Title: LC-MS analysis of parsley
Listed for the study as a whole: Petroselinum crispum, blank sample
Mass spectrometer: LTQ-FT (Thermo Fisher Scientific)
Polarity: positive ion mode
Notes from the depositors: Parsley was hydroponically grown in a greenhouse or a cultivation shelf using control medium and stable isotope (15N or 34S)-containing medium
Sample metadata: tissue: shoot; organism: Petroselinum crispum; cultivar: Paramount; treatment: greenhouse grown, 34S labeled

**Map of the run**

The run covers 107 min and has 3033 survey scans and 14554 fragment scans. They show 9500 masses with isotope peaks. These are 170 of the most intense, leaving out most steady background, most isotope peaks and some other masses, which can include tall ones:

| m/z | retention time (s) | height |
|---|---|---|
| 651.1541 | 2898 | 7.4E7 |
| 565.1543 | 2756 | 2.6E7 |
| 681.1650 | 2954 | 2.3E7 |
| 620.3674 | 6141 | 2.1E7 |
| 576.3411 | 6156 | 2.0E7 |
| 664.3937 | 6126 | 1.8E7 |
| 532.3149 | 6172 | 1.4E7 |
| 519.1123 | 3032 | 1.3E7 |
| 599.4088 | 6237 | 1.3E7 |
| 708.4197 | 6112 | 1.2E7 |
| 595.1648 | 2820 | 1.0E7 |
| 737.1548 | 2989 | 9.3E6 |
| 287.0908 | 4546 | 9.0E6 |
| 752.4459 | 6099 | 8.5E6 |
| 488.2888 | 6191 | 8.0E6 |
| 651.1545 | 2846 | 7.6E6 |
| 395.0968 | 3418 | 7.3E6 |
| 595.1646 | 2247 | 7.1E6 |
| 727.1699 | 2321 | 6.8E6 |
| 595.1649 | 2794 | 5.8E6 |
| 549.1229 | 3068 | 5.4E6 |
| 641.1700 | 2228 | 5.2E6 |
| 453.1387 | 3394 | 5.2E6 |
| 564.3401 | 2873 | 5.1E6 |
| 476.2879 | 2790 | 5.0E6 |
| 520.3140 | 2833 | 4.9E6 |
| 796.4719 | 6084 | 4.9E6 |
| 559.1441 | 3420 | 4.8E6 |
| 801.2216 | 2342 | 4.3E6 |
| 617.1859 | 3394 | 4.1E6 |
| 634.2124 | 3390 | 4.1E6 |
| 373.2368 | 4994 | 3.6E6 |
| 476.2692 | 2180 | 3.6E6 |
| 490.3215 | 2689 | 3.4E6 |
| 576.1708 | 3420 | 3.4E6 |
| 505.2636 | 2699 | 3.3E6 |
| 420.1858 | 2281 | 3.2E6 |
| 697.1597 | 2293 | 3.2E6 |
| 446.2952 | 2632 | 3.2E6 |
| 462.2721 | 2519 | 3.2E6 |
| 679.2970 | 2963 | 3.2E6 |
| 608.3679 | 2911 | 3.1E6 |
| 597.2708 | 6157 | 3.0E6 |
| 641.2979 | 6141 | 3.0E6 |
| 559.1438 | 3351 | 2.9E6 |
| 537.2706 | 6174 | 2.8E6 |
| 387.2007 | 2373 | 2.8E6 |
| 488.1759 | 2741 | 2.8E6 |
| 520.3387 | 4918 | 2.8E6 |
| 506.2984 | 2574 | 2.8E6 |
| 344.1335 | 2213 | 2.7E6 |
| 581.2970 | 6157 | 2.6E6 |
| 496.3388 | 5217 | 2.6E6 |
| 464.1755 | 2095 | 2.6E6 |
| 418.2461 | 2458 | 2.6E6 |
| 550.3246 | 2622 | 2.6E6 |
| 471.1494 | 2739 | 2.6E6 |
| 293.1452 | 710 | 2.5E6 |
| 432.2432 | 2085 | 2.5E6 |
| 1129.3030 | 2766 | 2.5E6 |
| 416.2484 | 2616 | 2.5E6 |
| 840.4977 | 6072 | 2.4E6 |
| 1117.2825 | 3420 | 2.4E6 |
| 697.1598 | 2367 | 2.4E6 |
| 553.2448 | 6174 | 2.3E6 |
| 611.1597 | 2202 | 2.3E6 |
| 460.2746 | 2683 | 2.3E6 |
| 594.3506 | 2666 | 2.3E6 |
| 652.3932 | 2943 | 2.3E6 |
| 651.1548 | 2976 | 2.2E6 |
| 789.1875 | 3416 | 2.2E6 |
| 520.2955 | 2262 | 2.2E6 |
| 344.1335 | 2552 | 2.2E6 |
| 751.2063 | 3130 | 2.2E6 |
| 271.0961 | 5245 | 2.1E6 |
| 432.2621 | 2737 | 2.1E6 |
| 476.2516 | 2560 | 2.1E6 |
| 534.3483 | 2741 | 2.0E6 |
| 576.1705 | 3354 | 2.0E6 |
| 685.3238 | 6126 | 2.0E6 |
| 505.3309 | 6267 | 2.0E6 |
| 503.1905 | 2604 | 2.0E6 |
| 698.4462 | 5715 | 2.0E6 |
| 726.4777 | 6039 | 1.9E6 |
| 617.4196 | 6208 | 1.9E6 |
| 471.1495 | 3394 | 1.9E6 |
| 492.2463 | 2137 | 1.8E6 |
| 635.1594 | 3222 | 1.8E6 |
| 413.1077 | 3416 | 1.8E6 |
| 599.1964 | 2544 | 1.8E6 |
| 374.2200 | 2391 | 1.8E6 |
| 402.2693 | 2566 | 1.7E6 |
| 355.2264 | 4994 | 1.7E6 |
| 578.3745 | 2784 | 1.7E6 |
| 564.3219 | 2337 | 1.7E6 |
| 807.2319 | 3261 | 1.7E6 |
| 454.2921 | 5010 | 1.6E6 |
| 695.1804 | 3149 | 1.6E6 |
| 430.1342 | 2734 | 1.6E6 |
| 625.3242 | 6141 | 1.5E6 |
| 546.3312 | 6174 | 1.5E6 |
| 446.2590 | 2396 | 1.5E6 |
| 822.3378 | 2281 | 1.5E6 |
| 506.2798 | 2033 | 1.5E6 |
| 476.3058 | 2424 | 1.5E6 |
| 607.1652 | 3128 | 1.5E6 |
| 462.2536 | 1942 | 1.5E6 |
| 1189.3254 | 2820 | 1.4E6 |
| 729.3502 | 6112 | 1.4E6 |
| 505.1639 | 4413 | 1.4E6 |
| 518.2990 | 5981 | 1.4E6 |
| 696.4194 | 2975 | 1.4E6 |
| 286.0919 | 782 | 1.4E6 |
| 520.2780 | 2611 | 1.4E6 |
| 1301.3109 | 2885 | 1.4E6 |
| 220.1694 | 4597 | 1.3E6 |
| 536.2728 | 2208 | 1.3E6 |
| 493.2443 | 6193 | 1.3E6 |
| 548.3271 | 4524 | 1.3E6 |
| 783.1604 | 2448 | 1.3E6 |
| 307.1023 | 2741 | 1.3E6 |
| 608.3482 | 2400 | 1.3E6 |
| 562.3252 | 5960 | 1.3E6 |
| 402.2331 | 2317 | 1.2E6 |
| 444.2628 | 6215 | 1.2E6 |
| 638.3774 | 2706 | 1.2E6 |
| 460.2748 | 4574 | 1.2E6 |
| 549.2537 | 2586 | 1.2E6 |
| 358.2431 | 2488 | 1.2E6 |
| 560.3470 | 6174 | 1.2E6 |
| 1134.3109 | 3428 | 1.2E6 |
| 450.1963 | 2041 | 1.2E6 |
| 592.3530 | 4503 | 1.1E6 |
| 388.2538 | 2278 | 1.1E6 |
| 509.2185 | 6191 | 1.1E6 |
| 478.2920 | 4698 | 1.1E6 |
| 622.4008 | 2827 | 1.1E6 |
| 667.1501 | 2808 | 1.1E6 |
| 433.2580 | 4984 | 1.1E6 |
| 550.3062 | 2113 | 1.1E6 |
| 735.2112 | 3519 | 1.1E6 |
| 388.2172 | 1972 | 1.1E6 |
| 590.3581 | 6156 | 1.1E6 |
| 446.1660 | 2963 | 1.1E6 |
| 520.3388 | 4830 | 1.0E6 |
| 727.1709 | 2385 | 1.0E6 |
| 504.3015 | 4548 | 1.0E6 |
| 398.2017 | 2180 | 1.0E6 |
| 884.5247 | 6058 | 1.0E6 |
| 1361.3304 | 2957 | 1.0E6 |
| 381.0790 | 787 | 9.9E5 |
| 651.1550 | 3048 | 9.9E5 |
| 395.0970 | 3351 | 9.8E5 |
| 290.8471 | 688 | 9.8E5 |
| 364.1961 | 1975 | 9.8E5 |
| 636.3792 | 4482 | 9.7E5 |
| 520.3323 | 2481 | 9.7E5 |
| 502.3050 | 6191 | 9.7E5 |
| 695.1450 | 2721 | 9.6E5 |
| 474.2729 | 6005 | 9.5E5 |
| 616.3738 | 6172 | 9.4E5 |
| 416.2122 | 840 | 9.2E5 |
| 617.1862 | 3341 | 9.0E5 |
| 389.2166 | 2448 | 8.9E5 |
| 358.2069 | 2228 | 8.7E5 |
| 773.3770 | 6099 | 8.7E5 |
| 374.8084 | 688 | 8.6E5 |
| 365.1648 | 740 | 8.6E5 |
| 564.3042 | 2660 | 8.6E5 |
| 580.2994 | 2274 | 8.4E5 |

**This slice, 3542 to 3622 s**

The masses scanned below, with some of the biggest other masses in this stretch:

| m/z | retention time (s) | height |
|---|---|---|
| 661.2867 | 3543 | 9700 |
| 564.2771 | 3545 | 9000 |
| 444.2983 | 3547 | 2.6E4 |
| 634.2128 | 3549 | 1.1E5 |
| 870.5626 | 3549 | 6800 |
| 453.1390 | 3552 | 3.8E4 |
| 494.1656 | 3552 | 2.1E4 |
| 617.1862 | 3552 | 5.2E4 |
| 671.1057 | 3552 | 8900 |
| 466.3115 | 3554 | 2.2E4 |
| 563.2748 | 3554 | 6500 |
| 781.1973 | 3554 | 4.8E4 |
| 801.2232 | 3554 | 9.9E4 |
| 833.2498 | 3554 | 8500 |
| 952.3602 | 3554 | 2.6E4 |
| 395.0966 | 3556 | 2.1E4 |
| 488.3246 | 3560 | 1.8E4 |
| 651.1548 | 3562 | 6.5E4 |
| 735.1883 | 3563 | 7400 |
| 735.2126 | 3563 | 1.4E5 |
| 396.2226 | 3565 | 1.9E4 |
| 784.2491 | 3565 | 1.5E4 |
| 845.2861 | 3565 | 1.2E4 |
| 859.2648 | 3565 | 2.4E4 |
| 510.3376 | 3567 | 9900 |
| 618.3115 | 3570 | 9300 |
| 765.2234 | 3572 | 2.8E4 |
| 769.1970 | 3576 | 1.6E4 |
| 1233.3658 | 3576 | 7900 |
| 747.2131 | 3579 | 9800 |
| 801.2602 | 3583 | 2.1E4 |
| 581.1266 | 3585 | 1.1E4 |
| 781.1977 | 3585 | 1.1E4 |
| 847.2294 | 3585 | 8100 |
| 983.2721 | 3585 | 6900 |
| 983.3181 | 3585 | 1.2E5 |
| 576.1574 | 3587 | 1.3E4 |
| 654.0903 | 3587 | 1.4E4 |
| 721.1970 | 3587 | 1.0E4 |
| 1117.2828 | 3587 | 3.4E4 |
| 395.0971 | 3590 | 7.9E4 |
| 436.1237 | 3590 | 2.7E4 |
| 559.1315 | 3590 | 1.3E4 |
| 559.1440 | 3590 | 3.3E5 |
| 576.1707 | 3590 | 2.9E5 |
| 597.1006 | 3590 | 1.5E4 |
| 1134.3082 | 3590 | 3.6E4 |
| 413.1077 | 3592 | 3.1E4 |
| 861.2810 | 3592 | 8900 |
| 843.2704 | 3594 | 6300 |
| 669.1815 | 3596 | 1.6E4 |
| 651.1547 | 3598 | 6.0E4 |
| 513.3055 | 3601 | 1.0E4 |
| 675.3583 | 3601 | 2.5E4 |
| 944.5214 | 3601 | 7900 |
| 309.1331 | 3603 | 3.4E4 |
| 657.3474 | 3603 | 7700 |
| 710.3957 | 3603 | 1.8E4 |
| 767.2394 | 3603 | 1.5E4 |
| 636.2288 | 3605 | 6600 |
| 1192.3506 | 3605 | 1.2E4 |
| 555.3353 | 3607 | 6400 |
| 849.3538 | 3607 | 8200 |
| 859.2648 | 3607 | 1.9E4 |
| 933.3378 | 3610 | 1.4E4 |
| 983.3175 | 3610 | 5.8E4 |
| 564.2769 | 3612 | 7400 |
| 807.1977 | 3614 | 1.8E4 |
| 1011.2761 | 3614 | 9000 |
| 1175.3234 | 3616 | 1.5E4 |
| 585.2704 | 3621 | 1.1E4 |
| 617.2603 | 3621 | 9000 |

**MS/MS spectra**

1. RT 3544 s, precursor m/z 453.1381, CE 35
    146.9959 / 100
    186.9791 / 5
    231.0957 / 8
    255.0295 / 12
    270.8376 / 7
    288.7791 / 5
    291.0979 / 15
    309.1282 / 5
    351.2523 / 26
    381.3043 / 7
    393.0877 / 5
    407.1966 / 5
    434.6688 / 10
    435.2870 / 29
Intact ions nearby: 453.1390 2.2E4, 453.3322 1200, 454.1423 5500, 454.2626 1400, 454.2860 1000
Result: Candidate ion formulas, none certain: C15H26N4O10P+ 0.16.

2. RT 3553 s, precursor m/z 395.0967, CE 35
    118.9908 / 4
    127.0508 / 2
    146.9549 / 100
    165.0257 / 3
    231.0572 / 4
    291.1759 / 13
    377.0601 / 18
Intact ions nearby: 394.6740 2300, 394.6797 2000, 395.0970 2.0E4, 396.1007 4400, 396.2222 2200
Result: Composition C18H19O10+; not identified further. This scan alone may not settle the call. Much of the strong signal is not assigned to this ion.

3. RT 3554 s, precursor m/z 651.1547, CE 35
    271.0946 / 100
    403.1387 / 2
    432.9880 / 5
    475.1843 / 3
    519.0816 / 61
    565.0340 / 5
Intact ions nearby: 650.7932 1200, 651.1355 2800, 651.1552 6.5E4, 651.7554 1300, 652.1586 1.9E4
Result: Composition C29H31O17+; not identified further. This scan alone may not settle the call.

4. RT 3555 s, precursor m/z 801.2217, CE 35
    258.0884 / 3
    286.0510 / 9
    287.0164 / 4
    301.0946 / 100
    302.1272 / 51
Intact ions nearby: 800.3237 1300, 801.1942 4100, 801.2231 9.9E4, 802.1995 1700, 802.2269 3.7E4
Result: Composition C38H41O19+; not identified further. This scan alone may not settle the call.

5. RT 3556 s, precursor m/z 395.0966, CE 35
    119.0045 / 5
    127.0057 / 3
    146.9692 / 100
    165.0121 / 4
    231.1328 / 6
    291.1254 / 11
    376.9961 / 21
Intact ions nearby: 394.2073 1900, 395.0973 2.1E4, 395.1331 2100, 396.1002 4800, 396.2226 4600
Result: Composition C18H19O10+; not identified further. This scan alone may not settle the call. Much of the strong signal is not assigned to this ion.

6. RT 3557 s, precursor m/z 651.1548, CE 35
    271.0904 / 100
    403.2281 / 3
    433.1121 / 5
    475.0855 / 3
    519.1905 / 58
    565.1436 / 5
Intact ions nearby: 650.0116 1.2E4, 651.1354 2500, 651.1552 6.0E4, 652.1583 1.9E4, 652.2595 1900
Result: Composition C29H31O17+; not identified further. This scan alone may not settle the call. Much of the strong signal is not assigned to this ion.

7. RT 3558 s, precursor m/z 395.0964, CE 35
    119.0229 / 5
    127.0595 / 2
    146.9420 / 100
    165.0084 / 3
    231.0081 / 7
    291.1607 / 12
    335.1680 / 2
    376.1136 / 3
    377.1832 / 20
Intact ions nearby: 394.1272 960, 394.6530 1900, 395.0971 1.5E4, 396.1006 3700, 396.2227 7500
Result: Composition C18H19O10+; not identified further. This scan alone may not settle the call. Much of the strong signal is not assigned to this ion.

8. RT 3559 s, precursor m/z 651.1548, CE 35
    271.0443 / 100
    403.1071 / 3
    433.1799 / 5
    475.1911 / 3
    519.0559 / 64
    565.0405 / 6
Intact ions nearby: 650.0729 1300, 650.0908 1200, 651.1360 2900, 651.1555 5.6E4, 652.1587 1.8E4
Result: Composition C29H31O17+; not identified further. This scan alone may not settle the call.
Fragment ions:
271.0443 = C11H11O8+
519.0559 = C26H15O12+

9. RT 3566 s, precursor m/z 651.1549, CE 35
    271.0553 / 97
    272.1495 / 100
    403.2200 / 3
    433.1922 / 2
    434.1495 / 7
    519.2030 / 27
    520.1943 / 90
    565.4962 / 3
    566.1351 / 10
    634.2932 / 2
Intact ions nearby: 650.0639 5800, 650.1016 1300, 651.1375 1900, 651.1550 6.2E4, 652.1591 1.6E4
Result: Composition C29H31O17+; not identified further. This scan alone may not settle the call. Much of the strong signal is not assigned to this ion.

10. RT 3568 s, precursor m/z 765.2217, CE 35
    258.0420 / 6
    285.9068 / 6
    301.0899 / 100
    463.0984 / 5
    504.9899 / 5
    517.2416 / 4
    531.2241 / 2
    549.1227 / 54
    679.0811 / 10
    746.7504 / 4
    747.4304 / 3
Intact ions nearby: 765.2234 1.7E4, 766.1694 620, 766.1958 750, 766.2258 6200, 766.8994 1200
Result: Best ion formula, uncertain: C33H42NaO19+.
Fragment ions:
301.0899 = C11H18NaO8+
463.0984 = C23H20NaO9+

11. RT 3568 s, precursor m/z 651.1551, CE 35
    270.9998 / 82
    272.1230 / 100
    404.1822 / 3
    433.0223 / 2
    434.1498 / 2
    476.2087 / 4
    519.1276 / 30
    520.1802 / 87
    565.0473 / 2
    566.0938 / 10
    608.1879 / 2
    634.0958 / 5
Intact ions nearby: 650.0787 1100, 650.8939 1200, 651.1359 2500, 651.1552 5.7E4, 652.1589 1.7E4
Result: Composition C29H31O17+; not identified further. This scan alone may not settle the call. Much of the strong signal is not assigned to this ion.

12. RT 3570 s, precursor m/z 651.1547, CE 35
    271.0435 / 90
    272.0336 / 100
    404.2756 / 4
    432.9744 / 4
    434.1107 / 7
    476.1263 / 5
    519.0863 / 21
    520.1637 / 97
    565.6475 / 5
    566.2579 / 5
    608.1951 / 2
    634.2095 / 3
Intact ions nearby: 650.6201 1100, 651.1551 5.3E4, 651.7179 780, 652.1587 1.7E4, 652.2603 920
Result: Composition C29H31O17+; not identified further. This scan alone may not settle the call.

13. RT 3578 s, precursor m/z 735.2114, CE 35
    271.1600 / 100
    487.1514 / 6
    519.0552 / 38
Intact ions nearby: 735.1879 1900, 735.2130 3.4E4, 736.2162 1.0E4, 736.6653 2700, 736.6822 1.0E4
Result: Candidate ion formulas, none certain: C28H40N4O17P+ 0.12.

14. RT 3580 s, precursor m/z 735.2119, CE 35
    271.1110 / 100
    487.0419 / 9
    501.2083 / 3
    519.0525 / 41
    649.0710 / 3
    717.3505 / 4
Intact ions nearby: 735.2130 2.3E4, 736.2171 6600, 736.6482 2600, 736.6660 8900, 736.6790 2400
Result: Candidate ion formulas, none certain: C28H40N4O17P+ 0.12.

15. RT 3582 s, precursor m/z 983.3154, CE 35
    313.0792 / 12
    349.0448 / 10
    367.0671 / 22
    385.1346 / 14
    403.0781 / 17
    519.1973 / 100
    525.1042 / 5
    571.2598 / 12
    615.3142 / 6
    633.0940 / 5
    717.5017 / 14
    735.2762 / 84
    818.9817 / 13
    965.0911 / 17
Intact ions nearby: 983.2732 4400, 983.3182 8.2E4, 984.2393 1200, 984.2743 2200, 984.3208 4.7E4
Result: Best ion formula, uncertain: C46H56NaO22+.
Fragment ions:
367.0671 = C16H15O10+
385.1346 = C14H25O12+
403.0781 = C21H16NaO7+
735.2762 = C41H44NaO11+

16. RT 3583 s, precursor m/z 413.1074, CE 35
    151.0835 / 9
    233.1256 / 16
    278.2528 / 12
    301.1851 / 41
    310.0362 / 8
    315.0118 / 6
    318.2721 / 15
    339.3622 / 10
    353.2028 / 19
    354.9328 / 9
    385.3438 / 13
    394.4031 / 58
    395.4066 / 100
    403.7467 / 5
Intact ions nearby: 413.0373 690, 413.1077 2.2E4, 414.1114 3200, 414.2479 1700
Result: Best ion formula, uncertain: C18H21O11+. Another ion of the same compound would help confirm this. Much of the strong signal is not assigned to this ion.

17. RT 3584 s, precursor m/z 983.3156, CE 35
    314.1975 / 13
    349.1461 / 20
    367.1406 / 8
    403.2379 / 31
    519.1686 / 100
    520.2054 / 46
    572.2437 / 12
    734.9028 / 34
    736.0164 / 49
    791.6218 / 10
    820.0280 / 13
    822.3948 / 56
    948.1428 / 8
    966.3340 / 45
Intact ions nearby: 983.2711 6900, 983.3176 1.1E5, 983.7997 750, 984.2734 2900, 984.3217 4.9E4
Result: Best ion formula, uncertain: C46H56NaO22+. Much of the strong signal is not assigned to this ion.

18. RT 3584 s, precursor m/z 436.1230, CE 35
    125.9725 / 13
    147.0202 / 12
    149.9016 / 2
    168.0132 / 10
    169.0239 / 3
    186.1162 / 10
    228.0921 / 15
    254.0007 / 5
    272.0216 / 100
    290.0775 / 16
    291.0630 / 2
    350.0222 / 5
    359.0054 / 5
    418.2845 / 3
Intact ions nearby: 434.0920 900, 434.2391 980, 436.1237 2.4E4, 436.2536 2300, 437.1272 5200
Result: Best ion formula, uncertain: C20H22NO10+. Another ion of the same compound would help confirm this.

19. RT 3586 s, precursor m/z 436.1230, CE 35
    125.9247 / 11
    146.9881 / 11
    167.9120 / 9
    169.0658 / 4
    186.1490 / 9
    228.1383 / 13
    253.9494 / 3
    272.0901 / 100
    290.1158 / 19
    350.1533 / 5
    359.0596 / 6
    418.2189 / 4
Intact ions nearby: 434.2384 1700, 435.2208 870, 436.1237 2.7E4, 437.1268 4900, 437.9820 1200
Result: Best ion formula, uncertain: C20H22NO10+. Another ion of the same compound would help confirm this.
Fragment ions:
228.1383 = C15H18NO+
272.0901 = C12H16O7+•
290.1158 = C16H18O5+•

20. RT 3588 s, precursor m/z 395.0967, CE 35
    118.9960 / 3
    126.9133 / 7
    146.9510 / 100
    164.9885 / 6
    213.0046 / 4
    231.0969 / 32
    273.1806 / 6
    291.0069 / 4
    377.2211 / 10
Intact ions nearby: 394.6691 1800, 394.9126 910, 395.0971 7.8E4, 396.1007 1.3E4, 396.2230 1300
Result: Composition C18H19O10+; not identified further. This scan alone may not settle the call. Much of the strong signal is not assigned to this ion.

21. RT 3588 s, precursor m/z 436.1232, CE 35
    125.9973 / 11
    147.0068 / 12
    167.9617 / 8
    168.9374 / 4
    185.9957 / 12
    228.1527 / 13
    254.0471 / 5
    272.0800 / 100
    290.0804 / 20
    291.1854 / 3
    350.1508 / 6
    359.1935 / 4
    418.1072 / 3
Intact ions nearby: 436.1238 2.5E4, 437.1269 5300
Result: Best ion formula, uncertain: C20H22NO10+. Another ion of the same compound would help confirm this. Much of the strong signal is not assigned to this ion.

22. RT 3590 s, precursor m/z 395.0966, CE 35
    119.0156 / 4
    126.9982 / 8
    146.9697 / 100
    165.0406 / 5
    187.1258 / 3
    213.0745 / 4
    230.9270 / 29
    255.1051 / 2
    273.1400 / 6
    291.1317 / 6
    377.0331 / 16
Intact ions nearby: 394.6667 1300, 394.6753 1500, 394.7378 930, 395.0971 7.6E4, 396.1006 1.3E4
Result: Composition C18H19O10+; not identified further. This scan alone may not settle the call. Much of the strong signal is not assigned to this ion.

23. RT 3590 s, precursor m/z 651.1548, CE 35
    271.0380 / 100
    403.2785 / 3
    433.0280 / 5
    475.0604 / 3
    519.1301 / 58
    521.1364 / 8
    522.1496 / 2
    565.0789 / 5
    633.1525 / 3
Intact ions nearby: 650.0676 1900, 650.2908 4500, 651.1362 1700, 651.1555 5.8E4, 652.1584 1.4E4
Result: Composition C29H31O17+; not identified further. This scan alone may not settle the call.
Fragment ions:
519.1301 = C28H23O10+

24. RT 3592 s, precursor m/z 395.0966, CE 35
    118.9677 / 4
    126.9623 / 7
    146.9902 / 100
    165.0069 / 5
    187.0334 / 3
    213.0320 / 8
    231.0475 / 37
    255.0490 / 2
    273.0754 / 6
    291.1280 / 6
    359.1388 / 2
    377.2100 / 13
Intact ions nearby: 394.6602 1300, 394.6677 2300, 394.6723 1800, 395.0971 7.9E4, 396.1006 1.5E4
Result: Composition C18H19O10+; not identified further. This scan alone may not settle the call. Much of the strong signal is not assigned to this ion.

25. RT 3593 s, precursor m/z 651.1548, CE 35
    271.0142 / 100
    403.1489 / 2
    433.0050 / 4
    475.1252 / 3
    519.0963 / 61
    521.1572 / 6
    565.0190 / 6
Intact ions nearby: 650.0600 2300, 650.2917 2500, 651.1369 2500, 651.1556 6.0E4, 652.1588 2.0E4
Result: Composition C29H31O17+; not identified further. This scan alone may not settle the call.

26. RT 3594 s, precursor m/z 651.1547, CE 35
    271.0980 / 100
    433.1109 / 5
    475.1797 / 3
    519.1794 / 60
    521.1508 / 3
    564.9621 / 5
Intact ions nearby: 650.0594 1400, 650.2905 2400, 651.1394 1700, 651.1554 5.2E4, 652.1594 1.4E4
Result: Composition C29H31O17+; not identified further. This scan alone may not settle the call.

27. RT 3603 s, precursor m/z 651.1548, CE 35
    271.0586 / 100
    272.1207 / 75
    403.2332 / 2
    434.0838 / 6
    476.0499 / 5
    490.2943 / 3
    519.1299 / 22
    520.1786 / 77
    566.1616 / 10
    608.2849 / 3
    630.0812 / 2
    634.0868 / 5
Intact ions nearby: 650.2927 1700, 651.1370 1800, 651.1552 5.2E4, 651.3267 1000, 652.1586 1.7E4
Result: Composition C29H31O17+; not identified further. This scan alone may not settle the call.

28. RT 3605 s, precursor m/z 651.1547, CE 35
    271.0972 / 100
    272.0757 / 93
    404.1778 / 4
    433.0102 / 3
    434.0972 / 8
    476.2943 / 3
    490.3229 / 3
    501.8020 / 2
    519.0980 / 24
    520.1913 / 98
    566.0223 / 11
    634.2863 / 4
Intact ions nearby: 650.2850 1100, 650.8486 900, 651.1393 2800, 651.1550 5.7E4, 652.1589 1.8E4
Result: Composition C29H31O17+; not identified further. This scan alone may not settle the call.

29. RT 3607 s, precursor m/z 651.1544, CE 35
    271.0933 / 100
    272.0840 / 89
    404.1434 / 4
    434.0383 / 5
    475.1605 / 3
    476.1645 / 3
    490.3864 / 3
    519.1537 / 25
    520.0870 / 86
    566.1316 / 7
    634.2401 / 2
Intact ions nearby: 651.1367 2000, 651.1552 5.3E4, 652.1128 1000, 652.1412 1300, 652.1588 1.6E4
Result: Composition C29H31O17+; not identified further. This scan alone may not settle the call.
Fragment ions:
272.0840 = C19H12O2+•
520.0870 = C23H20O14+•

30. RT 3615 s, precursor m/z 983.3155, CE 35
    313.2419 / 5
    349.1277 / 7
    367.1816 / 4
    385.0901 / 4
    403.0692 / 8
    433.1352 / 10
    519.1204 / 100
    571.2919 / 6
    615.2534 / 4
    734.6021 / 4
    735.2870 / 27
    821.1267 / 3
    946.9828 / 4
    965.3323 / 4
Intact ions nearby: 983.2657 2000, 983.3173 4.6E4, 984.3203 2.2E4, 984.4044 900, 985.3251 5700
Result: Best ion formula, uncertain: C46H56NaO22+.
Fragment ions:
349.1277 = C18H21O7+
403.0692 = C10H20NaO15+
433.1352 = C18H25O12+

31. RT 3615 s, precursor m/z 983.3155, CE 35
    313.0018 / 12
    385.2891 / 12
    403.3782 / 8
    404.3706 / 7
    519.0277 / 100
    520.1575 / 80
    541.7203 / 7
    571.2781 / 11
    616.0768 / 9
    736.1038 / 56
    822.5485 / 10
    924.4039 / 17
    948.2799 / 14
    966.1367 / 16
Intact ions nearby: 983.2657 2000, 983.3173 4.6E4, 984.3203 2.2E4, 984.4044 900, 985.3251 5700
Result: Best ion formula, uncertain: C46H56NaO22+.

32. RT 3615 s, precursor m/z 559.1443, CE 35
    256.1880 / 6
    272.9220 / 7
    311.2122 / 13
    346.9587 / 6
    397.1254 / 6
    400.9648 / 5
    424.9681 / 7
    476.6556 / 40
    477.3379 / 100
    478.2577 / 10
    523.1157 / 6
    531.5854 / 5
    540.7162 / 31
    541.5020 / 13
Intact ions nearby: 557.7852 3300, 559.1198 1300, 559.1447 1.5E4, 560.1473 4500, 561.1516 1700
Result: Best ion formula, uncertain: C27H27O13+. Much of the strong signal is not assigned to this ion.

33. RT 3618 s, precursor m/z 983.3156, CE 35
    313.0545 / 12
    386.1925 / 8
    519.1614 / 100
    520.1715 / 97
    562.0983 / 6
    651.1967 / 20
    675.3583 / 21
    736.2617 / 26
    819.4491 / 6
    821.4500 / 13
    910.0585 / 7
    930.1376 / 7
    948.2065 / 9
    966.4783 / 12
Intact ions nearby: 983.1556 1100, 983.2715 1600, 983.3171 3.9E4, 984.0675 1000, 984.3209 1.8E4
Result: Best ion formula, uncertain: C46H56NaO22+.

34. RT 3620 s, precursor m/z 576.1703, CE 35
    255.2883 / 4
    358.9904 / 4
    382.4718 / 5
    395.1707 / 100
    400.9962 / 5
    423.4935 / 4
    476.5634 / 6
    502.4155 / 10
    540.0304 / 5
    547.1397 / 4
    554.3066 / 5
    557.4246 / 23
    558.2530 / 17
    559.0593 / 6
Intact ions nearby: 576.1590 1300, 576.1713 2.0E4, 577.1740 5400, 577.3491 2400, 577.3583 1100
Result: Candidate ion formulas, none certain: C27H30NO13+ 0.08.

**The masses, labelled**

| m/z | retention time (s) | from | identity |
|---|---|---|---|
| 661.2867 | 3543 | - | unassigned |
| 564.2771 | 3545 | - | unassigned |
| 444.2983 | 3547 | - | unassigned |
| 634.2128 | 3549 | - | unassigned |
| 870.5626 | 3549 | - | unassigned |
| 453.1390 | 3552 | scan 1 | unassigned |
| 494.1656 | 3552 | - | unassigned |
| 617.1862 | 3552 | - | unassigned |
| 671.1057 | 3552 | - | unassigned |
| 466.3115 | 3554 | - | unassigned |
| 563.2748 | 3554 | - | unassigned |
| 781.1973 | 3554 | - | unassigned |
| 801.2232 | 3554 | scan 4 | probably C38H41O19+ |
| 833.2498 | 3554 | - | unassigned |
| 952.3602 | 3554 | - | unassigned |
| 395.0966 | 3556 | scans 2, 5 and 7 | probably C18H19O10+ (the spectrum may be mixed) |
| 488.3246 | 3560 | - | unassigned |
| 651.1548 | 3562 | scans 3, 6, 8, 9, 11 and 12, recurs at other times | probably C29H31O17+ (perhaps background, or a peak's tail) |
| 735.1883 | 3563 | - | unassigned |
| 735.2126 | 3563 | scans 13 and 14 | unassigned |
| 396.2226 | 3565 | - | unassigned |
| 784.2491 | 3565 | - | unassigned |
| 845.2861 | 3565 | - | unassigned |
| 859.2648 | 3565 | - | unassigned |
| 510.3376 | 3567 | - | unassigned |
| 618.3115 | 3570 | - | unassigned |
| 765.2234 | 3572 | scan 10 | tentatively C33H42NaO19+ |
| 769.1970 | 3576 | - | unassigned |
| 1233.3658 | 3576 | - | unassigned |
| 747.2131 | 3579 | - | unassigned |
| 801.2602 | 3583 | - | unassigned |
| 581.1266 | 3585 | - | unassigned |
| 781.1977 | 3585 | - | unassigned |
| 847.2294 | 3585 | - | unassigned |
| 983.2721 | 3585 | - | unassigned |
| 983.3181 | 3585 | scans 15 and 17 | tentatively C46H56NaO22+ |
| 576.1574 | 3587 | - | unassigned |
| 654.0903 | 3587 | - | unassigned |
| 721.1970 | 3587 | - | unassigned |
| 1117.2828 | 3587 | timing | probably [2M+H]+ of the molecule that gives 559.1440 (tentatively C27H26O13) |
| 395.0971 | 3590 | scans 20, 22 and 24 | probably C18H19O10+ (the spectrum may be mixed) |
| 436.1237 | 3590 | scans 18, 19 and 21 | tentatively C20H22NO10+ |
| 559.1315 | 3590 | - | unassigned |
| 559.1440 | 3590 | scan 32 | tentatively C27H27O13+ (the spectrum may be mixed), which with 597.1006, 1117.2828 and 1134.3082 fits [M+H]+ of C27H26O13 |
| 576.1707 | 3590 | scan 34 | unassigned |
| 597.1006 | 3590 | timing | probably [M+K]+ of the molecule that gives 559.1440 (tentatively C27H26O13) |
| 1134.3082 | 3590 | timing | probably [2M+NH4]+ of the molecule that gives 559.1440 (tentatively C27H26O13) |
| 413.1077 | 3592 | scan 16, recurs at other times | tentatively C18H21O11+ (the spectrum may be mixed) (perhaps background, or a peak's tail) |
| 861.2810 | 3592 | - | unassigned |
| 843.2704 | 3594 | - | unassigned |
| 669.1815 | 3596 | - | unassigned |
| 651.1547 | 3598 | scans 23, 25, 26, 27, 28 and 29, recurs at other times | probably C29H31O17+ (perhaps background, or a peak's tail) |
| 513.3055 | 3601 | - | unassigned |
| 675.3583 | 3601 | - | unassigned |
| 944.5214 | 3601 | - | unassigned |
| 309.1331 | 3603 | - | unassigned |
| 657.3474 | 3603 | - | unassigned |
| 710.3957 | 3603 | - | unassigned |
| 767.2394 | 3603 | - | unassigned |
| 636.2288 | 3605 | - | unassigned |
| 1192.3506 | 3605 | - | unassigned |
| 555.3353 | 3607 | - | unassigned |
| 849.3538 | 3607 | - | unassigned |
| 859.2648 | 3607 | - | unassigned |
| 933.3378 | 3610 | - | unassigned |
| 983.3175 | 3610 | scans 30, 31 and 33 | tentatively C46H56NaO22+ |
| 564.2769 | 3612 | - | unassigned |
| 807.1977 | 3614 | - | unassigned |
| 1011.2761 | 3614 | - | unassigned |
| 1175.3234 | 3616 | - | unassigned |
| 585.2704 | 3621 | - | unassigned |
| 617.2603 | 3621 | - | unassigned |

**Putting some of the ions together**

- At 3590 s, 4 masses probably come from one molecule, C27H26O13: 559.1440 [M+H]+, 597.1006 [M+K]+, 1117.2828 [2M+H]+ and 1134.3082 [2M+NH4]+.